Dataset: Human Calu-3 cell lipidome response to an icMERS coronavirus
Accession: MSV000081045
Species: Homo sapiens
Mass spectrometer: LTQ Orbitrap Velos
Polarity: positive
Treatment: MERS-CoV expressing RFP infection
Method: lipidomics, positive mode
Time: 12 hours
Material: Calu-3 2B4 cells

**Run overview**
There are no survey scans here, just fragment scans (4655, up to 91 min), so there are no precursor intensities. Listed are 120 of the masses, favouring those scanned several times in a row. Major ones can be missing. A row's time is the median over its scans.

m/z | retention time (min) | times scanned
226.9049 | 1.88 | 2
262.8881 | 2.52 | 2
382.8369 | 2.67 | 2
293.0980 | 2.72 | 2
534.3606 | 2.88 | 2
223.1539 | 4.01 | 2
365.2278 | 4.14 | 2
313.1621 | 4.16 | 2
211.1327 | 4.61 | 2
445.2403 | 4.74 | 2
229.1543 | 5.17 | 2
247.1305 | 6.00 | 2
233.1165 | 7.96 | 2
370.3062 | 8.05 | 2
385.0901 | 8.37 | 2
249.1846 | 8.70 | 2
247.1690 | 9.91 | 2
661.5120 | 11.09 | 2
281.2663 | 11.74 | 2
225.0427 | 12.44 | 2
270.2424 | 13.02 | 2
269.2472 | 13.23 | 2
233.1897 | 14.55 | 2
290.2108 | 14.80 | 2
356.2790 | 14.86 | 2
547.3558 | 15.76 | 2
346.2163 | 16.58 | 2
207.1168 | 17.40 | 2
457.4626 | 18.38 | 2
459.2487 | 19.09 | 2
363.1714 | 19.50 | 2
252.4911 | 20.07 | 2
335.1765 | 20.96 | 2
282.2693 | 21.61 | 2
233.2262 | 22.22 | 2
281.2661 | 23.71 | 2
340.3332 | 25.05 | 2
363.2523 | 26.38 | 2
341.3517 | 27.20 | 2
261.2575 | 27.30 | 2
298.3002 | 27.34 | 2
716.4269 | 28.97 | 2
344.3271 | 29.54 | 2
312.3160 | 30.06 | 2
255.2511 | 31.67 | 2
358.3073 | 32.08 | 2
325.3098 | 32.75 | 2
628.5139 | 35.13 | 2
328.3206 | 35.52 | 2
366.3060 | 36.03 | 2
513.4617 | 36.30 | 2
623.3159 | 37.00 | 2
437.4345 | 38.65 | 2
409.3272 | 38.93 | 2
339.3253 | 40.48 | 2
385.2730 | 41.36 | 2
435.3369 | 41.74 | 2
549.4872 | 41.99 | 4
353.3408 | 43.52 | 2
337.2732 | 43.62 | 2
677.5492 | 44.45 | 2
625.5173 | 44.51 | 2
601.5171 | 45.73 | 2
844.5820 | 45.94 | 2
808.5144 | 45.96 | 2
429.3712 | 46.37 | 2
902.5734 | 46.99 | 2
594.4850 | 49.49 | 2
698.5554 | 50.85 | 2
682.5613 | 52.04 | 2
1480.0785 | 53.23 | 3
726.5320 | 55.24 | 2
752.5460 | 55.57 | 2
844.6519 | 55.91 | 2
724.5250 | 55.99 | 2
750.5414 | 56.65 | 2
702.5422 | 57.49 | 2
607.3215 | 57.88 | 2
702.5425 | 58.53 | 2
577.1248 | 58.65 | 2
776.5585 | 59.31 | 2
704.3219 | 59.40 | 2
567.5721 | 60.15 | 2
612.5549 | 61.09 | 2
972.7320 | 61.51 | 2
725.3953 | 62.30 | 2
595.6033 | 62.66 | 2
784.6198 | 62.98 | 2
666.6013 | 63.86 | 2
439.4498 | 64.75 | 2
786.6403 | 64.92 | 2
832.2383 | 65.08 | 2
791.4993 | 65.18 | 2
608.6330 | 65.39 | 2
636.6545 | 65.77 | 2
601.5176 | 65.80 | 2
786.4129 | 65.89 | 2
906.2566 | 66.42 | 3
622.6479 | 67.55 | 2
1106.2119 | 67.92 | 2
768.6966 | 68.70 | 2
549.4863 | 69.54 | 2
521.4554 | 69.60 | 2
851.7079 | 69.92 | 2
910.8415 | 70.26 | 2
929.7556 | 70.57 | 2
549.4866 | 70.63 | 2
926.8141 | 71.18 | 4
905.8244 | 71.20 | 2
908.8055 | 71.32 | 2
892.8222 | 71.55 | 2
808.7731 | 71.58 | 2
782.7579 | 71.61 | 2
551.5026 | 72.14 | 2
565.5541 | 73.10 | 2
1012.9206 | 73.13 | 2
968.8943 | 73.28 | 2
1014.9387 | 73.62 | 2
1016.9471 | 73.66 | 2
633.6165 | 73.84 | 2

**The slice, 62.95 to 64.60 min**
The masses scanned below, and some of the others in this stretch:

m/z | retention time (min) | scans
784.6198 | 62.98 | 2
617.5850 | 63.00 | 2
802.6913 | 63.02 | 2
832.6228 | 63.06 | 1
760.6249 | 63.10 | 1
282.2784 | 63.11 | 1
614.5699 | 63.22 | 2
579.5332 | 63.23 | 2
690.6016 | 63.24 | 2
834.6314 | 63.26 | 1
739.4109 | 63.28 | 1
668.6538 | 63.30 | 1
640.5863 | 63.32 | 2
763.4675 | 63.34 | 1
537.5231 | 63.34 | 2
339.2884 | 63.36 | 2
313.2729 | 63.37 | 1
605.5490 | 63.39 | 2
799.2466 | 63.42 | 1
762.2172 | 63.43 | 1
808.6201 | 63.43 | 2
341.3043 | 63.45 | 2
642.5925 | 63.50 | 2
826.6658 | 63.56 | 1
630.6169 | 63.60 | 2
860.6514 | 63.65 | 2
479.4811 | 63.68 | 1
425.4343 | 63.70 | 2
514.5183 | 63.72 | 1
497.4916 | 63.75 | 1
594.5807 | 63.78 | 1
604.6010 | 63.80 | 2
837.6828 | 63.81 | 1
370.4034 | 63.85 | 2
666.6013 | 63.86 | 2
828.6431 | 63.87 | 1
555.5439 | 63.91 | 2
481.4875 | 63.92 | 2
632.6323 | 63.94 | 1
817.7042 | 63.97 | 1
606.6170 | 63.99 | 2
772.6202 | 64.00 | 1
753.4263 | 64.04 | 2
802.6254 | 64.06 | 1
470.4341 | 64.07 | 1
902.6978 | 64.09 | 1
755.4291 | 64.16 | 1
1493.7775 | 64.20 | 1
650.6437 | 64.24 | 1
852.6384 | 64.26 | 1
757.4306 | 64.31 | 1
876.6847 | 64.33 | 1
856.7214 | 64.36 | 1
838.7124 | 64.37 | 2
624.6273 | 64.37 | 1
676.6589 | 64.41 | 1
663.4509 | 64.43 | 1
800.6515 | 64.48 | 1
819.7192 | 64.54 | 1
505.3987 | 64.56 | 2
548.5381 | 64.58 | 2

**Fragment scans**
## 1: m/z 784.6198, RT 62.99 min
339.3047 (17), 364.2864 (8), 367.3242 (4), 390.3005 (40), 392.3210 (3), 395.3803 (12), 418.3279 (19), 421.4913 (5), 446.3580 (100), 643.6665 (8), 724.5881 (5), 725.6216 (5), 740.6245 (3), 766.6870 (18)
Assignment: Ion formula probably C45H87NO7P+.

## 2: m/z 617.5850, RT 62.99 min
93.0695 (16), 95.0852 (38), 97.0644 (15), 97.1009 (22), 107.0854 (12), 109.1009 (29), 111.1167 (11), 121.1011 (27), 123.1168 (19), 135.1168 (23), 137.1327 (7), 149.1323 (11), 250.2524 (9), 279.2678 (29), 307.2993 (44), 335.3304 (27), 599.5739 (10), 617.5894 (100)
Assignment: Ion formula probably C41H77O3+. This scan alone may not settle the call. (p = 0.69).
Assigned peaks:
m/z 617.5894 C41H77O3+ precursor
m/z 599.5739 C41H75O2+ loss of H2O
m/z 335.3304 C23H43O+
m/z 307.2993 C21H39O+
m/z 279.2678 C19H35O+
m/z 149.1323 C11H17+
m/z 137.1327 C10H17+
m/z 135.1168 C10H15+
m/z 123.1168 C9H15+
m/z 121.1011 C9H13+
m/z 111.1167 C8H15+
m/z 109.1009 C8H13+
m/z 107.0854 C8H11+
m/z 97.1009 C7H13+
m/z 97.0644 C6H9O+
m/z 95.0852 C7H11+
m/z 93.0695 C7H9+

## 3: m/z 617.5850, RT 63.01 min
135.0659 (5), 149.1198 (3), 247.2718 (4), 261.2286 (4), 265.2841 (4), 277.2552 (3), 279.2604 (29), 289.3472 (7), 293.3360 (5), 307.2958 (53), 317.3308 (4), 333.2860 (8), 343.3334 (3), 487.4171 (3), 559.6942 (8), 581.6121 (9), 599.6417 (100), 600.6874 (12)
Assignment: Ion formula probably C41H77O3+. This scan alone may not settle the call. Some main peaks are unassigned, so the spectrum may be mixed.

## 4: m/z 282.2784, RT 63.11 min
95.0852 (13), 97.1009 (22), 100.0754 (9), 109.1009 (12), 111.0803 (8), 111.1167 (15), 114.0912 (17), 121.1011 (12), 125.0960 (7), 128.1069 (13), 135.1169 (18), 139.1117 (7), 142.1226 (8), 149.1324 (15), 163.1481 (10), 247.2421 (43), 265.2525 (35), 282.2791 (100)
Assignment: Tentatively the lipid FA 18:1 amide (C18H35NO, [M+H]+). (p = 0.61).
Assigned peaks:
m/z 282.2791 C18H36NO+ precursor
m/z 265.2525 C18H33O+ loss of NH3
m/z 247.2421 C18H31+ loss of H2O + NH3
m/z 149.1324 C11H17+
m/z 142.1226 C8H16NO+ loss of C10H20
m/z 139.1117 C9H15O+ loss of C9H21N
m/z 135.1169 C10H15+
m/z 128.1069 C7H14NO+ loss of C11H22
m/z 125.0960 C8H13O+ loss of C10H23N
m/z 121.1011 C9H13+
m/z 114.0912 C6H12NO+ loss of C12H24
m/z 111.1167 C8H15+ loss of C10H21NO
m/z 111.0803 C7H11O+ loss of C11H25N
m/z 109.1009 C8H13+ loss of C10H23NO
m/z 100.0754 C5H10NO+ loss of C13H26
m/z 97.1009 C7H13+ loss of C11H23NO
m/z 95.0852 C7H11+ loss of C11H25NO

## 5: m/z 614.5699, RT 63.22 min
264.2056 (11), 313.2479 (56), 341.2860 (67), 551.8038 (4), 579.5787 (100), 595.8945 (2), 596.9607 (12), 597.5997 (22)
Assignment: Ion formula C37H76NO5+; adduct and structure open. This scan alone may not settle the call. Some main peaks are unassigned, so the spectrum may be mixed.

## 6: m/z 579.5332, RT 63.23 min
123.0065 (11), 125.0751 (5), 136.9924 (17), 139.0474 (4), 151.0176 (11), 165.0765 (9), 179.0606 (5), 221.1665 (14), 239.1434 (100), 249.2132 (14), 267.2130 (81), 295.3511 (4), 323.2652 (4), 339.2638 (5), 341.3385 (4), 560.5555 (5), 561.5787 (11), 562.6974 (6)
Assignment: Ion formula C37H71O4+; adduct and structure open. This scan alone may not settle the call.

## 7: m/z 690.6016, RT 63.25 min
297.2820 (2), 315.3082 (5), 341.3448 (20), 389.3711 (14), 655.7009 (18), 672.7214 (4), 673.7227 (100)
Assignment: Ion formula C43H80NO5+; adduct and structure open. This scan alone may not settle the call. Some main peaks are unassigned, so the spectrum may be mixed.

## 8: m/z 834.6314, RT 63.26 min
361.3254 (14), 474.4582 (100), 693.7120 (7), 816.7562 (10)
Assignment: Ion formula probably C49H89NO7P+. This scan alone may not settle the call.

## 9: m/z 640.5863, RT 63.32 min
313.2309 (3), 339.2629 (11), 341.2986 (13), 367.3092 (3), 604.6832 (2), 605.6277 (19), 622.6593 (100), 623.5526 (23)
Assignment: Ion formula probably C39H78NO5+. Some main peaks are unassigned, so the spectrum may be mixed.

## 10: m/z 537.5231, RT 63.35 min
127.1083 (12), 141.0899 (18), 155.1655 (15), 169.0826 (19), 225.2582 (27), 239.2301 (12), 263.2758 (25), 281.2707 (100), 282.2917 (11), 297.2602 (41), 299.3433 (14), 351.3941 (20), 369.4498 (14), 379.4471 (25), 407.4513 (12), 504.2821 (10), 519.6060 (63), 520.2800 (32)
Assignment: Unassigned.

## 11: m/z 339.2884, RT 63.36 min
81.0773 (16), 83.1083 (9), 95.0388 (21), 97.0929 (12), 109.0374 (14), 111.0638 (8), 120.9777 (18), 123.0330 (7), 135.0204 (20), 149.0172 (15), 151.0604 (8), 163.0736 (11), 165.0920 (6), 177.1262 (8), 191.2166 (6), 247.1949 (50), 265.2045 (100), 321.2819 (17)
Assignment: Ion formula C21H39O3+; adduct and structure open. This scan alone may not settle the call. Some main peaks are unassigned, so the spectrum may be mixed.

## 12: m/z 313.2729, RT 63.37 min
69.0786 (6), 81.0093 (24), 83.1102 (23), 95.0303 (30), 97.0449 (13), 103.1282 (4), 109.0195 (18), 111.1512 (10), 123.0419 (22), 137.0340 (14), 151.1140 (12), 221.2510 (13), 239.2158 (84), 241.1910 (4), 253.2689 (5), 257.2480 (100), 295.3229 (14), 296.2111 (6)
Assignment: Ion formula probably C19H37O3+. Some main peaks are unassigned, so the spectrum may be mixed.

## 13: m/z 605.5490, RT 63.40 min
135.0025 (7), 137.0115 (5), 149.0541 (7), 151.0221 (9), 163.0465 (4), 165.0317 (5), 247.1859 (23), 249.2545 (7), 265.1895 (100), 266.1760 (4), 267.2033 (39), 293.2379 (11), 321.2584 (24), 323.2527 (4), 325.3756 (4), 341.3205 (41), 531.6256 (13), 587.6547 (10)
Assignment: Ion formula C39H73O4+; adduct and structure open. This scan alone may not settle the call.

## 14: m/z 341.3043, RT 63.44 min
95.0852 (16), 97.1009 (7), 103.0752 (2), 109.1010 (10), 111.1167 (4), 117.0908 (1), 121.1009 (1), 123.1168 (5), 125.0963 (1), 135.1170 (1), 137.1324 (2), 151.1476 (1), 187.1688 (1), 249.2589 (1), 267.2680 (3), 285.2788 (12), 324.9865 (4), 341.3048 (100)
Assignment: Tentatively the lipid MG 18:0 (C21H42O4, [M+H-H2O]+). (p = 0.57).
Assigned peaks:
m/z 341.3048 C21H41O3+ precursor
m/z 285.2788 C18H37O2+ loss of C3H4O
m/z 267.2680 C18H35O+ loss of C3H6O2
m/z 187.1688 C11H23O2+ loss of C10H18O
m/z 151.1476 C11H19+ loss of C10H22O3
m/z 137.1324 C10H17+
m/z 135.1170 C10H15+
m/z 125.0963 C8H13O+
m/z 123.1168 C9H15+
m/z 121.1009 C9H13+
m/z 117.0908 C6H13O2+
m/z 111.1167 C8H15+
m/z 109.1010 C8H13+
m/z 103.0752 C5H11O2+
m/z 97.1009 C7H13+
m/z 95.0852 C7H11+

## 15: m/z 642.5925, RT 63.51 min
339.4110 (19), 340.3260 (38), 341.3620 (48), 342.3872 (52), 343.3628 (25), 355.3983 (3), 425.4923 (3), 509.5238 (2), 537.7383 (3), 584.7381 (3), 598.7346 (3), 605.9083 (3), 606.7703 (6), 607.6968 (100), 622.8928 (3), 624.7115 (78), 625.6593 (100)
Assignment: Ion formula probably C39H78NO5+. What was isolated is the M+2 isotope of that ion.

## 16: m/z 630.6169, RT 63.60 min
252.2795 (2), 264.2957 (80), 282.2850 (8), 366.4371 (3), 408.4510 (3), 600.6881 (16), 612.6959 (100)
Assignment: Ion formula C42H80NO2+; adduct and structure open. This scan alone may not settle the call. Some main peaks are unassigned, so the spectrum may be mixed.

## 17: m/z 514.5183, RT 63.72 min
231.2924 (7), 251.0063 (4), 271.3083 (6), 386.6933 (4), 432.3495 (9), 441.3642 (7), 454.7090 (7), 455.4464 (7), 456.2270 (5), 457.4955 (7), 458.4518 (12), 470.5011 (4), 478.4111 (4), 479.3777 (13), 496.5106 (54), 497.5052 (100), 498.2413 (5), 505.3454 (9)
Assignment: Ion formula probably C32H68NO3+. Some main peaks are unassigned, so the spectrum may be mixed.

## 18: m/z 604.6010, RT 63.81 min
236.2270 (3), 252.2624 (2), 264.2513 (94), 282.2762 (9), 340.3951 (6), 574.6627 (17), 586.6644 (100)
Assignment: Ion formula C40H78NO2+; adduct and structure open. This scan alone may not settle the call. Some main peaks are unassigned, so the spectrum may be mixed.

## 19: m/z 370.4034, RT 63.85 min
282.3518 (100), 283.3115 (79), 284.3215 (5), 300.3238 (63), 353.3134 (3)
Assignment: Ion formula C24H52NO+; adduct and structure open. This scan alone may not settle the call. Some main peaks are unassigned, so the spectrum may be mixed.

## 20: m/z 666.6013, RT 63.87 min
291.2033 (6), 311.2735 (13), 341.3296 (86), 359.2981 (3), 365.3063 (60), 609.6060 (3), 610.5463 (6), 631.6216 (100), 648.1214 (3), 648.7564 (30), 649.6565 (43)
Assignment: Ion formula probably C41H80NO5+. Some main peaks are unassigned, so the spectrum may be mixed.

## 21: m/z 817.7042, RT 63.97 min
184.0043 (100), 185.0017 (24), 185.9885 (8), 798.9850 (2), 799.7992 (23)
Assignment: Ion formula probably C47H96N2O6P+. What was isolated is the M+2 isotope of that ion.

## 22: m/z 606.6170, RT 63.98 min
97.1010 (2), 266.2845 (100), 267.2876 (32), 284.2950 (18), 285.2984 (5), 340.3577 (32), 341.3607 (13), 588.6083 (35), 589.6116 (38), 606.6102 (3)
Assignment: C40H80NO2+; most likely C40H79NO2 as [M+H]+. No structure assigned. (p = 0.89).
Assigned peaks:
m/z 588.6083 C40H78NO+ loss of H2O
m/z 340.3577 C22H46NO+
m/z 284.2950 C18H38NO+
m/z 266.2845 C18H36N+

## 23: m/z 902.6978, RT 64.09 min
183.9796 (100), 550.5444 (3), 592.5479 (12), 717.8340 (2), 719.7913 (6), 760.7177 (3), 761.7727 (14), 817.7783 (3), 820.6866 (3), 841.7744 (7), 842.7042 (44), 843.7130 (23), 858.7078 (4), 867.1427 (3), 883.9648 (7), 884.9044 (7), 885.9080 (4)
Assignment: Tentatively the lipid PC O-44:4 (C52H98NO7P, [M+Na]+). This ion alone may not settle the call. (p = 0.57).
Assigned peaks:
m/z 858.7078 C51H98NNaO5P+ loss of CO2

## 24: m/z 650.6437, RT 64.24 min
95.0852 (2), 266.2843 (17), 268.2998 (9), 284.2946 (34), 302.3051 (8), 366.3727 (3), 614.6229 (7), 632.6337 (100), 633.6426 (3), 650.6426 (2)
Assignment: Tentatively the lipid Cer 42:1;O2 (C42H83NO3, [M+H]+). (p = 0.67).
Assigned peaks:
m/z 650.6426 C42H84NO3+ precursor
m/z 632.6337 C42H82NO2+ loss of H2O
m/z 614.6229 C42H80NO+ loss of 2 H2O
m/z 302.3051 C18H40NO2+
m/z 284.2946 C18H38NO+
m/z 268.2998 C18H38N+
m/z 266.2843 C18H36N+

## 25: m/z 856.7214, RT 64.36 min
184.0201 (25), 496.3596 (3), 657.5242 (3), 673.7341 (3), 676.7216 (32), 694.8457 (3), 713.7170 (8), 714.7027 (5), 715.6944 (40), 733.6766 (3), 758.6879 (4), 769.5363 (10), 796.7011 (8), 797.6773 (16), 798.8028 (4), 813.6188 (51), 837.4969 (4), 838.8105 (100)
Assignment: Ion formula probably C50H98NO9+. This scan alone may not settle the call. Some main peaks are unassigned, so the spectrum may be mixed.

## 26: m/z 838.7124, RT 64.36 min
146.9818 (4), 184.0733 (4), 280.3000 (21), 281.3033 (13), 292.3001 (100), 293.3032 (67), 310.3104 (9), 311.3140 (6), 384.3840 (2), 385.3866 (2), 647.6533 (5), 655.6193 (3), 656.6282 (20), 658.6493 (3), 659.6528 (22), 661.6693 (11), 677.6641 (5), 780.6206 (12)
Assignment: Tentatively the lipid HexCer 44:2;O2 (C50H95NO8, [M+H]+).

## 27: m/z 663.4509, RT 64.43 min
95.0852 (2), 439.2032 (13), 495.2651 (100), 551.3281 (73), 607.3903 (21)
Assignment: Likely Tris(2,4-di-tert-butylphenyl)phosphate, CC(C)(C)c1ccc(OP(=O)(Oc2ccc(C(C)(C)C)cc2C(C)(C)C)Oc2ccc(C(C)(C)C)cc2C(C)(C)C)c(C(C)(C)C)c1 or a close isomer (C42H63O4P, [M+H]+). (p = 0.75).
Assigned peaks:
m/z 607.3903 C38H56O4P+ loss of C4H8
m/z 551.3281 C34H48O4P+ loss of C8H16
m/z 495.2651 C30H40O4P+ loss of C12H24
m/z 439.2032 C26H32O4P+
Ranked candidates for C42H63O4P [M+H]+:
Tris(2,4-di-tert-butylphenyl)phosphate, CC(C)(C)c1ccc(OP(=O)(Oc2ccc(C(C)(C)C)cc2C(C)(C)C)Oc2ccc(C(C)(C)C)cc2C(C)(C)C)c(C(C)(C)C)c1: 0.40
tris(3,5-ditert-butylphenyl) phosphate, CC(C)(C)c1cc(OP(=O)(Oc2cc(C(C)(C)C)cc(C(C)(C)C)c2)Oc2cc(C(C)(C)C)cc(C(C)(C)C)c2)cc(C(C)(C)C)c1: 0.04
other: 0.56

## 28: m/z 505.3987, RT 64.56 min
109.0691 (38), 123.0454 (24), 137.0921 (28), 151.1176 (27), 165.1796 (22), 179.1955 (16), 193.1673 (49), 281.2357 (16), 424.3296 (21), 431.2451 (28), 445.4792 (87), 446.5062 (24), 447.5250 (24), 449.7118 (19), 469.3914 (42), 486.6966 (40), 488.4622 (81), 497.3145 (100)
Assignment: Ion formula probably C30H53N2O4+. This scan alone may not settle the call.

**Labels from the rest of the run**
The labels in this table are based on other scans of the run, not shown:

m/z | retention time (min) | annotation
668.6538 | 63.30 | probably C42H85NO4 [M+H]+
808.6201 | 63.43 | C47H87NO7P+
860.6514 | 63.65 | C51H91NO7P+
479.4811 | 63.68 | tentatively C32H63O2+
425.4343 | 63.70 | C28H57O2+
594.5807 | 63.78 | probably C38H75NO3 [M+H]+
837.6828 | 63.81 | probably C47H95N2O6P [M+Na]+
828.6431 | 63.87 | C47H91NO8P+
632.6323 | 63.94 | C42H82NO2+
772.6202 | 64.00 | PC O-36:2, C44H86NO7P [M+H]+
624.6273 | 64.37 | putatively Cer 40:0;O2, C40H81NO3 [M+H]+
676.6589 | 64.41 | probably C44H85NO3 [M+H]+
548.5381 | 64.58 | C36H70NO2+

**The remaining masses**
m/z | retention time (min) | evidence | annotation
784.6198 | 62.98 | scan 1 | tentatively C45H87NO7P+
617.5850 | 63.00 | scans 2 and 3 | tentatively C41H77O3+
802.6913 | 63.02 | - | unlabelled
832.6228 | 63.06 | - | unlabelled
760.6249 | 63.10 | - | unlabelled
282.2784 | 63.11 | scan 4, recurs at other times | tentatively FA 18:1 amide, C18H35NO [M+H]+, usually a lab contaminant (perhaps background, or a peak's tail)
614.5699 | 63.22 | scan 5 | probably C37H76NO5+ (the spectrum may be mixed)
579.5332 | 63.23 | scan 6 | probably C37H71O4+
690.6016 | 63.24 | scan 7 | probably C43H80NO5+ (the spectrum may be mixed)
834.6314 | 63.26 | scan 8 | tentatively C49H89NO7P+
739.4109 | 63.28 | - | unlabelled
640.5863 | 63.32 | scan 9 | tentatively C39H78NO5+ (the spectrum may be mixed)
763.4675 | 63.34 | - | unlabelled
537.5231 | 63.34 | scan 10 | unlabelled
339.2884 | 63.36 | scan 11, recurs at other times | probably C21H39O3+ (the spectrum may be mixed) (perhaps background, or a peak's tail)
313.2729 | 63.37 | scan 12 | tentatively C19H37O3+ (the spectrum may be mixed)
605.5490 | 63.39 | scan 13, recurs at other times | probably C39H73O4+ (perhaps background, or a peak's tail)
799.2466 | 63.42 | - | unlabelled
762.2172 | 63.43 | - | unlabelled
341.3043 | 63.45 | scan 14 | tentatively MG 18:0, C21H42O4 [M+H-H2O]+
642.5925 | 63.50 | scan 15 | perhaps an isotope peak of C39H78NO5+
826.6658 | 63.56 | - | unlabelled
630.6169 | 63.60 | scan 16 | probably C42H80NO2+ (the spectrum may be mixed)
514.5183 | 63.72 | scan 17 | tentatively C32H68NO3+ (the spectrum may be mixed)
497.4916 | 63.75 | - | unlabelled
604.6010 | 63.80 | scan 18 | probably C40H78NO2+ (the spectrum may be mixed)
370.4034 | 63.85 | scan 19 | probably C24H52NO+ (the spectrum may be mixed)
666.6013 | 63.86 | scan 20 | tentatively C41H80NO5+ (the spectrum may be mixed)
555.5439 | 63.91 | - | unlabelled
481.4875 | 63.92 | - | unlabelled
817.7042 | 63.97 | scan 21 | perhaps an isotope peak of C47H96N2O6P+
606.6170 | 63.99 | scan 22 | probably C40H79NO2 [M+H]+
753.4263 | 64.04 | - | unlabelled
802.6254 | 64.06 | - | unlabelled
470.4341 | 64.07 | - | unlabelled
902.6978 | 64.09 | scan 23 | tentatively PC O-44:4, C52H98NO7P [M+Na]+
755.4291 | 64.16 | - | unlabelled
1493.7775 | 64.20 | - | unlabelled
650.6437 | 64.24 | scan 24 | tentatively Cer 42:1;O2, C42H83NO3 [M+H]+
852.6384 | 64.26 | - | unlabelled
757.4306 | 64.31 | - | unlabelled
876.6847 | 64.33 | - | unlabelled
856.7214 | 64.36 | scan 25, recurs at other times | tentatively C50H98NO9+ (the spectrum may be mixed) (perhaps background, or a peak's tail)
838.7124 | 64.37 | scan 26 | tentatively HexCer 44:2;O2, C50H95NO8 [M+H]+
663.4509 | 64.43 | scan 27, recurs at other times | likely Tris(2,4-di-tert-butylphenyl)phosphate or an isomer, C42H63O4P [M+H]+, usually a lab contaminant (perhaps background, or a peak's tail)
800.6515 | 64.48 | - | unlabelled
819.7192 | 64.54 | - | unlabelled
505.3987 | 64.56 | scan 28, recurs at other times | tentatively C30H53N2O4+ (perhaps background, or a peak's tail)